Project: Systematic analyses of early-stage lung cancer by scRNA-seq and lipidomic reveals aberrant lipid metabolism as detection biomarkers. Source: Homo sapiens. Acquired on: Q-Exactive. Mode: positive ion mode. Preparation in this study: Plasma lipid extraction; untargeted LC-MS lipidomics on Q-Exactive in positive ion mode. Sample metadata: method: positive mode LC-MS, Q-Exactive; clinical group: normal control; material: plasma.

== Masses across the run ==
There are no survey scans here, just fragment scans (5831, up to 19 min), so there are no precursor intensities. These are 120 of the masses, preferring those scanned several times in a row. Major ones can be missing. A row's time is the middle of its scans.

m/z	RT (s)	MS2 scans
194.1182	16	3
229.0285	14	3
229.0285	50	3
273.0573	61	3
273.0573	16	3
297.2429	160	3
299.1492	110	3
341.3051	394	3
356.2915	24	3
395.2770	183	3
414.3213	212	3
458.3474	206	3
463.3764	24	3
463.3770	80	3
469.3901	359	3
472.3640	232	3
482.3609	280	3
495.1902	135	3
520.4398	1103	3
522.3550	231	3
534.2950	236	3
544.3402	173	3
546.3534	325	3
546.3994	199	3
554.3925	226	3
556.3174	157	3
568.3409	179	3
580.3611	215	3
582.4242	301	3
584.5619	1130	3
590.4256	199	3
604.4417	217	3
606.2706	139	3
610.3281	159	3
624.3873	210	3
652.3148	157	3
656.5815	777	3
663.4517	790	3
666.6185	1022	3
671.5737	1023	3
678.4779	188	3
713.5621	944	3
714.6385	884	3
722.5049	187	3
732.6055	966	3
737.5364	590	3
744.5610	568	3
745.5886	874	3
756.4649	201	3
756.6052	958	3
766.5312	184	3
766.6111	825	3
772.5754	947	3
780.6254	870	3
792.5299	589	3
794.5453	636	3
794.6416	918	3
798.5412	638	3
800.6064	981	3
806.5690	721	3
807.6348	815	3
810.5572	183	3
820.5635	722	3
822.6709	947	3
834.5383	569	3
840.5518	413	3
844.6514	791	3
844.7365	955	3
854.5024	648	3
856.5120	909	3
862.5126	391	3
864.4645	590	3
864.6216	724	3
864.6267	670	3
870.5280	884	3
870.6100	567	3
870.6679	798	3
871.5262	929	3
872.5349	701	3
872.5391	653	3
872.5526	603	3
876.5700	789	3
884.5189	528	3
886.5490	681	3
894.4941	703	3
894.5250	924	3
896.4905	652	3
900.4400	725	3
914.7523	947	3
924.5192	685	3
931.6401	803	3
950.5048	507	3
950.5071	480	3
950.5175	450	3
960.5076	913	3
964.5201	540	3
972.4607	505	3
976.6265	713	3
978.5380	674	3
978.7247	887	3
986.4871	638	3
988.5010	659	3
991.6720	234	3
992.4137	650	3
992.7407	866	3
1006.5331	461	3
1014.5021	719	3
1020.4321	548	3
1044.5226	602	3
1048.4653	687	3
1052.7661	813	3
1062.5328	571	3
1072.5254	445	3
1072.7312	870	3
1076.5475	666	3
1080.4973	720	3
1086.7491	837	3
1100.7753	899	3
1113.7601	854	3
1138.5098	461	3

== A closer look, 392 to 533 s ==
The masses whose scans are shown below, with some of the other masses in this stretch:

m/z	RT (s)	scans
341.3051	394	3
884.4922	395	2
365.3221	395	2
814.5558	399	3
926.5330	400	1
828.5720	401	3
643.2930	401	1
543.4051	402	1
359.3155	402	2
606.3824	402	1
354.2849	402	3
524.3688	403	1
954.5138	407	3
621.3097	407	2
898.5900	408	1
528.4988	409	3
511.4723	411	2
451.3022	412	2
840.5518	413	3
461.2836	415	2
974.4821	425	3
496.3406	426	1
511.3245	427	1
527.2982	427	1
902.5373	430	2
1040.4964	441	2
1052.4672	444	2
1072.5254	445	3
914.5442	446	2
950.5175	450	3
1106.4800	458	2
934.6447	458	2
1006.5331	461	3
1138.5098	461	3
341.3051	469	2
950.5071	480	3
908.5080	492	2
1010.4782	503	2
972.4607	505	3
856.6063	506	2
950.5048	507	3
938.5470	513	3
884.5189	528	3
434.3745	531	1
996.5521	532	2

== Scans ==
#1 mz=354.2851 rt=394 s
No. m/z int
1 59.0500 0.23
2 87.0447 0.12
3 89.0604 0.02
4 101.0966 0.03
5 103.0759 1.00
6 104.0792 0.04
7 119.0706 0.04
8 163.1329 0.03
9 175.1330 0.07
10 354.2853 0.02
Likely formula C17H36O6 ([M+NH4]+, ion C17H40NO6+). (p = 0.95).
Candidates for C17H36O6 [M+NH4]+, with the chance of each:
CCCCOCCOCCOCOCCOCCOCCCC 0.42
something else 0.58
Peaks:
59.0500: C3H7O+
87.0447: C4H7O2+
103.0759: C5H11O2+
175.1330: C9H19O3+
354.2853: C17H40NO6+ (precursor)

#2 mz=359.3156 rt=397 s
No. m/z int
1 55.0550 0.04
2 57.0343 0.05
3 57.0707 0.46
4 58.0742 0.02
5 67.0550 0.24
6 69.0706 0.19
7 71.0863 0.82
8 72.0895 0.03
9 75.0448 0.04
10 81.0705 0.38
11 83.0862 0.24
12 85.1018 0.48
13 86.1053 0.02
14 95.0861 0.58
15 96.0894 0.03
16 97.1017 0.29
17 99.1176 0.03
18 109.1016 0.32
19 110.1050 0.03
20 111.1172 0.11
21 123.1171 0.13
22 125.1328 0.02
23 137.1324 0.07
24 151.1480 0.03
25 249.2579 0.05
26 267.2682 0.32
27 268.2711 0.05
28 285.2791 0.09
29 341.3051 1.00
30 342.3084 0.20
[M+H]+ of MG 18:0, C21H42O4; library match, given at the level the spectrum supports. Branching and the place of the chain on the backbone are not determined.
Peaks:
55.0550: C4H7+
57.0343: C3H5O+
57.0707: C4H9+
67.0550: C5H7+
69.0706: C5H9+
71.0863: C5H11+
75.0448: C3H7O2+
81.0705: C6H9+
83.0862: C6H11+
85.1018: C6H13+
95.0861: C7H11+
97.1017: C7H13+
99.1176: C7H15+
109.1016: C8H13+
111.1172: C8H15+
123.1171: C9H15+
125.1328: C9H17+
137.1324: C10H17+
151.1480: C11H19+
249.2579: C18H33+
267.2682: C18H35O+ (loss of C3H8O3)
285.2791: C18H37O2+ (loss of C3H6O2)
341.3051: C21H41O3+ (loss of H2O)

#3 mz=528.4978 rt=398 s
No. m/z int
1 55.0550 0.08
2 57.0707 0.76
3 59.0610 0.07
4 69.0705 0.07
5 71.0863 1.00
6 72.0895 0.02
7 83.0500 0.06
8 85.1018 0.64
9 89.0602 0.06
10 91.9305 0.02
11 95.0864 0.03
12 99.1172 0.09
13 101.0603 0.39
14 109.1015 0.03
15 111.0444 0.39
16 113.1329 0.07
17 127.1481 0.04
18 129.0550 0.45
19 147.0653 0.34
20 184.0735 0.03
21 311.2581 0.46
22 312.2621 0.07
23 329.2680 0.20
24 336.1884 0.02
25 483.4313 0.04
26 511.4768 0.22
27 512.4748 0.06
Likely formula C32H62O4 ([M+NH4]+, ion C32H66NO4+). (p = 0.99).
Candidates for C32H62O4 [M+NH4]+, with the chance of each:
bis(11-methyldodecyl) hexanedioate, CC(C)CCCCCCCCCCOC(=O)CCCCC(=O)OCCCCCCCCCCC(C)C 0.23
ditridecyl hexanedioate, CCCCCCCCCCCCCOC(=O)CCCCC(=O)OCCCCCCCCCCCCC 0.06
bis(3-butylnonyl) hexanedioate, CCCCCCC(CCCC)CCOC(=O)CCCCC(=O)OCCC(CCCC)CCCCCC 0.05
something else 0.66
Peaks:
55.0550: C4H7+
57.0707: C4H9+
69.0705: C5H9+
71.0863: C5H11+
83.0500: C5H7O+
85.1018: C6H13+
99.1172: C7H15+
101.0603: C5H9O2+
111.0444: C6H7O2+
113.1329: C8H17+
129.0550: C6H9O3+
147.0653: C6H11O4+
329.2680: C19H37O4+
511.4768: C32H63O4+ (loss of NH3)

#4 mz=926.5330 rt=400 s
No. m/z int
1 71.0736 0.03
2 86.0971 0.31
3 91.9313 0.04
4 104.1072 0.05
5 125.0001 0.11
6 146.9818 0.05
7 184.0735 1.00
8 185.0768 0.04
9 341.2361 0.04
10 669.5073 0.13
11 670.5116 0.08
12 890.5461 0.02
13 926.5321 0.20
Best ion formula, uncertain: C50H82KNO10P+. (p = 0.50).
Peaks:
86.0971: C5H12N+
104.1072: C5H14NO+
926.5321: C50H82KNO10P+ (precursor)

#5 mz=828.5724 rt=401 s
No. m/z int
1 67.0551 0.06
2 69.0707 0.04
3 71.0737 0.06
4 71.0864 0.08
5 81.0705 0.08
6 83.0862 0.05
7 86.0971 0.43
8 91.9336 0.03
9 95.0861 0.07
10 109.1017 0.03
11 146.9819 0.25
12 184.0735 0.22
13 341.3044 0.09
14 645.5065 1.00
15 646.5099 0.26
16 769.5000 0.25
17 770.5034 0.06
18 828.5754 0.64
A weak lead: PC 35:1;O2, C43H84NO10P, [M+Na]+. (p = 0.57).
Peaks:
67.0551: C5H7+
71.0864: C5H11+
81.0705: C6H9+
83.0862: C6H11+
86.0971: C5H12N+
95.0861: C7H11+
146.9819: C2H5NaO4P+
341.3044: C21H41O3+
769.5000: C40H75NaO10P+ (loss of C3H9N)
828.5754: C43H84NNaO10P+ (precursor)

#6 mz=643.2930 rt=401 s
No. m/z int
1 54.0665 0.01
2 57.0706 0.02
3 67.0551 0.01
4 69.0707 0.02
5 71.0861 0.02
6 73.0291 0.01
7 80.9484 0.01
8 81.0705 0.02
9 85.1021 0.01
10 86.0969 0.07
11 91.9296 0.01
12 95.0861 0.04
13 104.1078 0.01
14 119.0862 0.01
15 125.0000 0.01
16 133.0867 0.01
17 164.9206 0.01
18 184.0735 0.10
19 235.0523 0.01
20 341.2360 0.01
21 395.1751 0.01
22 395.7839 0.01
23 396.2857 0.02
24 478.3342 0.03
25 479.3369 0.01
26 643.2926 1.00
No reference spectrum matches. Formula: undetermined. Low-mass fragments fit 119.0862 C9H11+, 104.1078 C5H14NO+, 95.0861 C7H11+, 86.0969 C5H12N+, 85.1021 C6H13+, 81.0705 C6H9+, 73.0291 C3H5O2+, 71.0861 C5H11+, 69.0707 C5H9+, 67.0551 C5H7+, 57.0706 C4H9+.

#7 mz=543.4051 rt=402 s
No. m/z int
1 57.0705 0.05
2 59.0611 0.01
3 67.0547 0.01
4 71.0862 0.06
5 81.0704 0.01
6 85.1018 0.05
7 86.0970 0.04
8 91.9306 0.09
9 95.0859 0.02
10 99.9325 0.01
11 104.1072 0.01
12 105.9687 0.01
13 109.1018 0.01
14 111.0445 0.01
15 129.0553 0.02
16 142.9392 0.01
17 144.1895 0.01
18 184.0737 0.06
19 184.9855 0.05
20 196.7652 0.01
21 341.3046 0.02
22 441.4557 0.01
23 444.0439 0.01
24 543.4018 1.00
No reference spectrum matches. Formula: undetermined. Low-mass fragments fit 109.1018 C8H13+, 104.1072 C5H14NO+, 95.0859 C7H11+, 86.0970 C5H12N+, 85.1018 C6H13+, 81.0704 C6H9+, 71.0862 C5H11+, 67.0547 C5H7+, 59.0611 C2H7N2+, 57.0705 C4H9+.

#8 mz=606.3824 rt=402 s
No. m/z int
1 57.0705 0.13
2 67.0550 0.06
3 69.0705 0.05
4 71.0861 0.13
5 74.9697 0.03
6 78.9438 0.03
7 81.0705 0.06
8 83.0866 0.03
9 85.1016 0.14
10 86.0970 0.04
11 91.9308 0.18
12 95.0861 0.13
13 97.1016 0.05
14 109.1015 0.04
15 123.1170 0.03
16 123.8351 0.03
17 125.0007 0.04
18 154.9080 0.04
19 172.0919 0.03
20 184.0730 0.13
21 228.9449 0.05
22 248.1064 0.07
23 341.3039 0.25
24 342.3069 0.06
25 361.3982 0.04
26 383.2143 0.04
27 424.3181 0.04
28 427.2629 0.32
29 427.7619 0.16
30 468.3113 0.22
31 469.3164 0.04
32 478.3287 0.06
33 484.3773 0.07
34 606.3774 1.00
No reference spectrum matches. Formula: undetermined. Low-mass fragments fit 123.1170 C9H15+, 109.1015 C8H13+, 97.1016 C7H13+, 95.0861 C7H11+, 86.0970 C5H12N+, 85.1016 C6H13+, 83.0866 C6H11+, 81.0705 C6H9+, 71.0861 C5H11+, 69.0705 C5H9+, 67.0550 C5H7+, 57.0705 C4H9+.

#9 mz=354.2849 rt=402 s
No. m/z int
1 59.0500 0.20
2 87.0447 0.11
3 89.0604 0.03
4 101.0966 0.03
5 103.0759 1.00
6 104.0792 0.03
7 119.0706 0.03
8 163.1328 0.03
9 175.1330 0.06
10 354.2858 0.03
Likely formula C17H36O6 ([M+NH4]+, ion C17H40NO6+). (p = 0.95). Likely class: Organooxygen compounds.
Candidates for C17H36O6 [M+NH4]+, with the chance of each:
CCCCOCCOCCOCOCCOCCOCCCC 0.42
something else 0.58
Peaks:
59.0500: C3H7O+
87.0447: C4H7O2+
103.0759: C5H11O2+
175.1330: C9H19O3+
354.2858: C17H40NO6+ (precursor)

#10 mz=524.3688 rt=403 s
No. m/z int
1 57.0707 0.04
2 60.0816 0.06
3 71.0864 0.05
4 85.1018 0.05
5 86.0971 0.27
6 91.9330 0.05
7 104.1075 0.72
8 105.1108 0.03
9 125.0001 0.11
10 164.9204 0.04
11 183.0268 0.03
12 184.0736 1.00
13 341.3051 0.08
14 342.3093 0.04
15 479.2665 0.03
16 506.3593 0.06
Level 3: LPC 18:0 | C26H54NO7P | [M+H]+.
Peaks:
57.0707: C4H9+
60.0816: C3H10N+
71.0864: C5H11+
85.1018: C6H13+
86.0971: C5H12N+
104.1075: C5H14NO+
125.0001: C2H6O4P+
341.3051: C21H41O3+
506.3593: C26H53NO6P+ (loss of H2O)

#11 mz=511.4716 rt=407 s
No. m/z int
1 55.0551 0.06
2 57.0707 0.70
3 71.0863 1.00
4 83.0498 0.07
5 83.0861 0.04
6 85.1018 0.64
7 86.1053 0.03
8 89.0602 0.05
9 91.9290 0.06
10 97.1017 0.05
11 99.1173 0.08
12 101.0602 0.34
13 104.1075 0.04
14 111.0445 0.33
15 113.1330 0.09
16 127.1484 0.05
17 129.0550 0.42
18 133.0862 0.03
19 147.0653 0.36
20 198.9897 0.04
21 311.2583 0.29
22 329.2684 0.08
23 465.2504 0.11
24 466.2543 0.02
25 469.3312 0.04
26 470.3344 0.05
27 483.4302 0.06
The ion is C32H63O4+. (p = 0.99).
Peaks:
55.0551: C4H7+
57.0707: C4H9+
71.0863: C5H11+
83.0498: C5H7O+
85.1018: C6H13+
97.1017: C7H13+
99.1173: C7H15+
101.0602: C5H9O2+
111.0445: C6H7O2+
113.1330: C8H17+
127.1484: C9H19+
129.0550: C6H9O3+
147.0653: C6H11O4+
311.2583: C19H35O3+
329.2684: C19H37O4+

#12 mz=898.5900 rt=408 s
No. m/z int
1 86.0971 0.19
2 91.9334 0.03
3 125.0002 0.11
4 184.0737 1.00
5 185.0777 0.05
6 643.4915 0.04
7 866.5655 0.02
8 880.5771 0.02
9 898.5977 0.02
Probably PC 44:10;O, C52H84NO9P, as [M+H]+. (p = 0.84).
Peaks:
86.0971: C5H12N+
125.0002: C2H6O4P+
898.5977: C52H85NO9P+ (precursor)

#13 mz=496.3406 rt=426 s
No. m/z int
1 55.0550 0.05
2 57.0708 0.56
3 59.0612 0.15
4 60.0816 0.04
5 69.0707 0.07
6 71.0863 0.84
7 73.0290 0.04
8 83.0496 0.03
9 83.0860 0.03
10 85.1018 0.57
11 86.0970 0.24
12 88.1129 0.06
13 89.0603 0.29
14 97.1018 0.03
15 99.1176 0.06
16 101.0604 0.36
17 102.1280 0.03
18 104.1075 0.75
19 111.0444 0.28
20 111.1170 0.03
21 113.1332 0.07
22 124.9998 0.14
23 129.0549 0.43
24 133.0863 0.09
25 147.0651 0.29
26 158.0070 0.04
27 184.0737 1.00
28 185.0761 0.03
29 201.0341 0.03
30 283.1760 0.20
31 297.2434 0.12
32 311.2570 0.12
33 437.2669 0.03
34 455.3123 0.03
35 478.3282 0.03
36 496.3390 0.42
The ion is C24H51NO7P+. (p = 0.95).
Peaks:
55.0550: C4H7+
57.0708: C4H9+
60.0816: C3H10N+
69.0707: C5H9+
71.0863: C5H11+
85.1018: C6H13+
86.0970: C5H12N+
88.1129: C5H14N+
99.1176: C7H15+
101.0604: C5H9O2+
104.1075: C5H14NO+
111.0444: C6H7O2+
113.1332: C8H17+
124.9998: C2H6O4P+
129.0549: C6H9O3+
147.0651: C6H11O4+
297.2434: C18H33O3+
496.3390: C24H51NO7P+ (precursor)

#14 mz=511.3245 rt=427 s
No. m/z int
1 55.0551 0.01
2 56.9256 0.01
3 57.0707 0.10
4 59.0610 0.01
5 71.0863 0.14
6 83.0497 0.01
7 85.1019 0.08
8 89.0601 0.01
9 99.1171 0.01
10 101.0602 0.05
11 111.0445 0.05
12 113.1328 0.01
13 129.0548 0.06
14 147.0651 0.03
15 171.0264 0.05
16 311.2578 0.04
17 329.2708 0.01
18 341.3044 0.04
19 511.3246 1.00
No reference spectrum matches. Ranked ion formulas (unconfirmed): C26H48NaO8+ 0.12. Low-mass fragments fit 99.1171 C7H15+, 89.0601 C4H9O2+, 85.1019 C6H13+, 71.0863 C5H11+, 59.0610 C2H7N2+, 57.0707 C4H9+.

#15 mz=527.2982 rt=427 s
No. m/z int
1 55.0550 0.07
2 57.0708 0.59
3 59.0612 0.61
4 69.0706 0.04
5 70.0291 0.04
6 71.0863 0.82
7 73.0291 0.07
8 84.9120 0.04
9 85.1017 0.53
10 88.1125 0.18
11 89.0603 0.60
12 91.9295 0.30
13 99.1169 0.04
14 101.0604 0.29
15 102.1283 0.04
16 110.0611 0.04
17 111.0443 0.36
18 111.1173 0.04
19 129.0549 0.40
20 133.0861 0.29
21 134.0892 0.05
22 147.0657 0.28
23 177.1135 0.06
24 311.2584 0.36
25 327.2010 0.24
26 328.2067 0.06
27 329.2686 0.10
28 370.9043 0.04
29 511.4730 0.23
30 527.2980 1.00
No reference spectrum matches. Formula: undetermined. Low-mass fragments fit 111.1173 C8H15+, 102.1283 C6H16N+, 99.1169 C7H15+, 89.0603 C4H9O2+, 88.1125 C5H14N+, 85.1017 C6H13+, 73.0291 C3H5O2+, 71.0863 C5H11+, 69.0706 C5H9+, 59.0612 C2H7N2+, 57.0708 C4H9+, 55.0550 C4H7+.

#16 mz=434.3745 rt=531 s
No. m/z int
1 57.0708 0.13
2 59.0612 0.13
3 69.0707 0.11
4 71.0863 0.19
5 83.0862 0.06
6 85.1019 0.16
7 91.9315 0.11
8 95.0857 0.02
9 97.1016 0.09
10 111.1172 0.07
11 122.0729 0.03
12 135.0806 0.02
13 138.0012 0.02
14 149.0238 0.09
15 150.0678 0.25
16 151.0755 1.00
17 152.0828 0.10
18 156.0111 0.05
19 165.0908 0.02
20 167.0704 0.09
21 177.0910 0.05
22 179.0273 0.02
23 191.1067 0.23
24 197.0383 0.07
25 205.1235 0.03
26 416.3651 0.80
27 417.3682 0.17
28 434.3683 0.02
Formula only (level 4): C26H47N3O2, [M+H]+.
Peaks:
57.0708: C4H9+
59.0612: C2H7N2+
69.0707: C5H9+
71.0863: C5H11+
83.0862: C6H11+
85.1019: C6H13+
97.1016: C7H13+
111.1172: C8H15+
151.0755: C9H11O2+
152.0828: C7H10N3O+
177.0910: C11H13O2+
191.1067: C12H15O2+
416.3651: C26H46N3O+ (loss of H2O)

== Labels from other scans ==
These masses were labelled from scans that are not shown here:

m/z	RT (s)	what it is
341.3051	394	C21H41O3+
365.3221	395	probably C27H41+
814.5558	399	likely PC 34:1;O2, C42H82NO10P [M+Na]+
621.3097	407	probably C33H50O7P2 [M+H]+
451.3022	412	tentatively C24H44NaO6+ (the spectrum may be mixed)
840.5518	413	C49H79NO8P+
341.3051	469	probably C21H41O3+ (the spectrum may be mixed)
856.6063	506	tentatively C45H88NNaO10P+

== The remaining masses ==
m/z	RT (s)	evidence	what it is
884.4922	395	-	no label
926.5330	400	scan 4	tentatively C50H82KNO10P+
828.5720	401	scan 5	tentatively PC 35:1;O2, C43H84NO10P [M+Na]+
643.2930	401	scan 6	no label
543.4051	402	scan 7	no label
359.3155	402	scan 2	putatively MG 18:0, C21H42O4 [M+H]+
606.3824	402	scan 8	no label
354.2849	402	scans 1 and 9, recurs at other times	probably C17H36O6 [M+NH4]+ (perhaps background, or a peak's tail)
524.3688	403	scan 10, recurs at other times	LPC 18:0, C26H54NO7P [M+H]+ (perhaps background, or a peak's tail)
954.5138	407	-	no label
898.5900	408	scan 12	likely PC 44:10;O, C52H84NO9P [M+H]+
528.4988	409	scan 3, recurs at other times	probably C32H62O4 [M+NH4]+ (perhaps background, or a peak's tail)
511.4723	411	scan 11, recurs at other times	C32H63O4+ (perhaps background, or a peak's tail)
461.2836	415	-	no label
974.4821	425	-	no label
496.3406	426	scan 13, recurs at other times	C24H51NO7P+ (perhaps background, or a peak's tail)
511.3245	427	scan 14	no label
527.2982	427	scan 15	no label
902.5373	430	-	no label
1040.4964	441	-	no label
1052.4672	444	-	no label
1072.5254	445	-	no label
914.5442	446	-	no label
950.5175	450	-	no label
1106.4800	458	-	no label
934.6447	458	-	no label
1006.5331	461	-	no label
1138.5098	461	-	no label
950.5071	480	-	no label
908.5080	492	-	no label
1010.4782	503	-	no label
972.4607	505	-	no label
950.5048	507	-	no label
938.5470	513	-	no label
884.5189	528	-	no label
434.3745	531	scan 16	probably C26H47N3O2 [M+H]+
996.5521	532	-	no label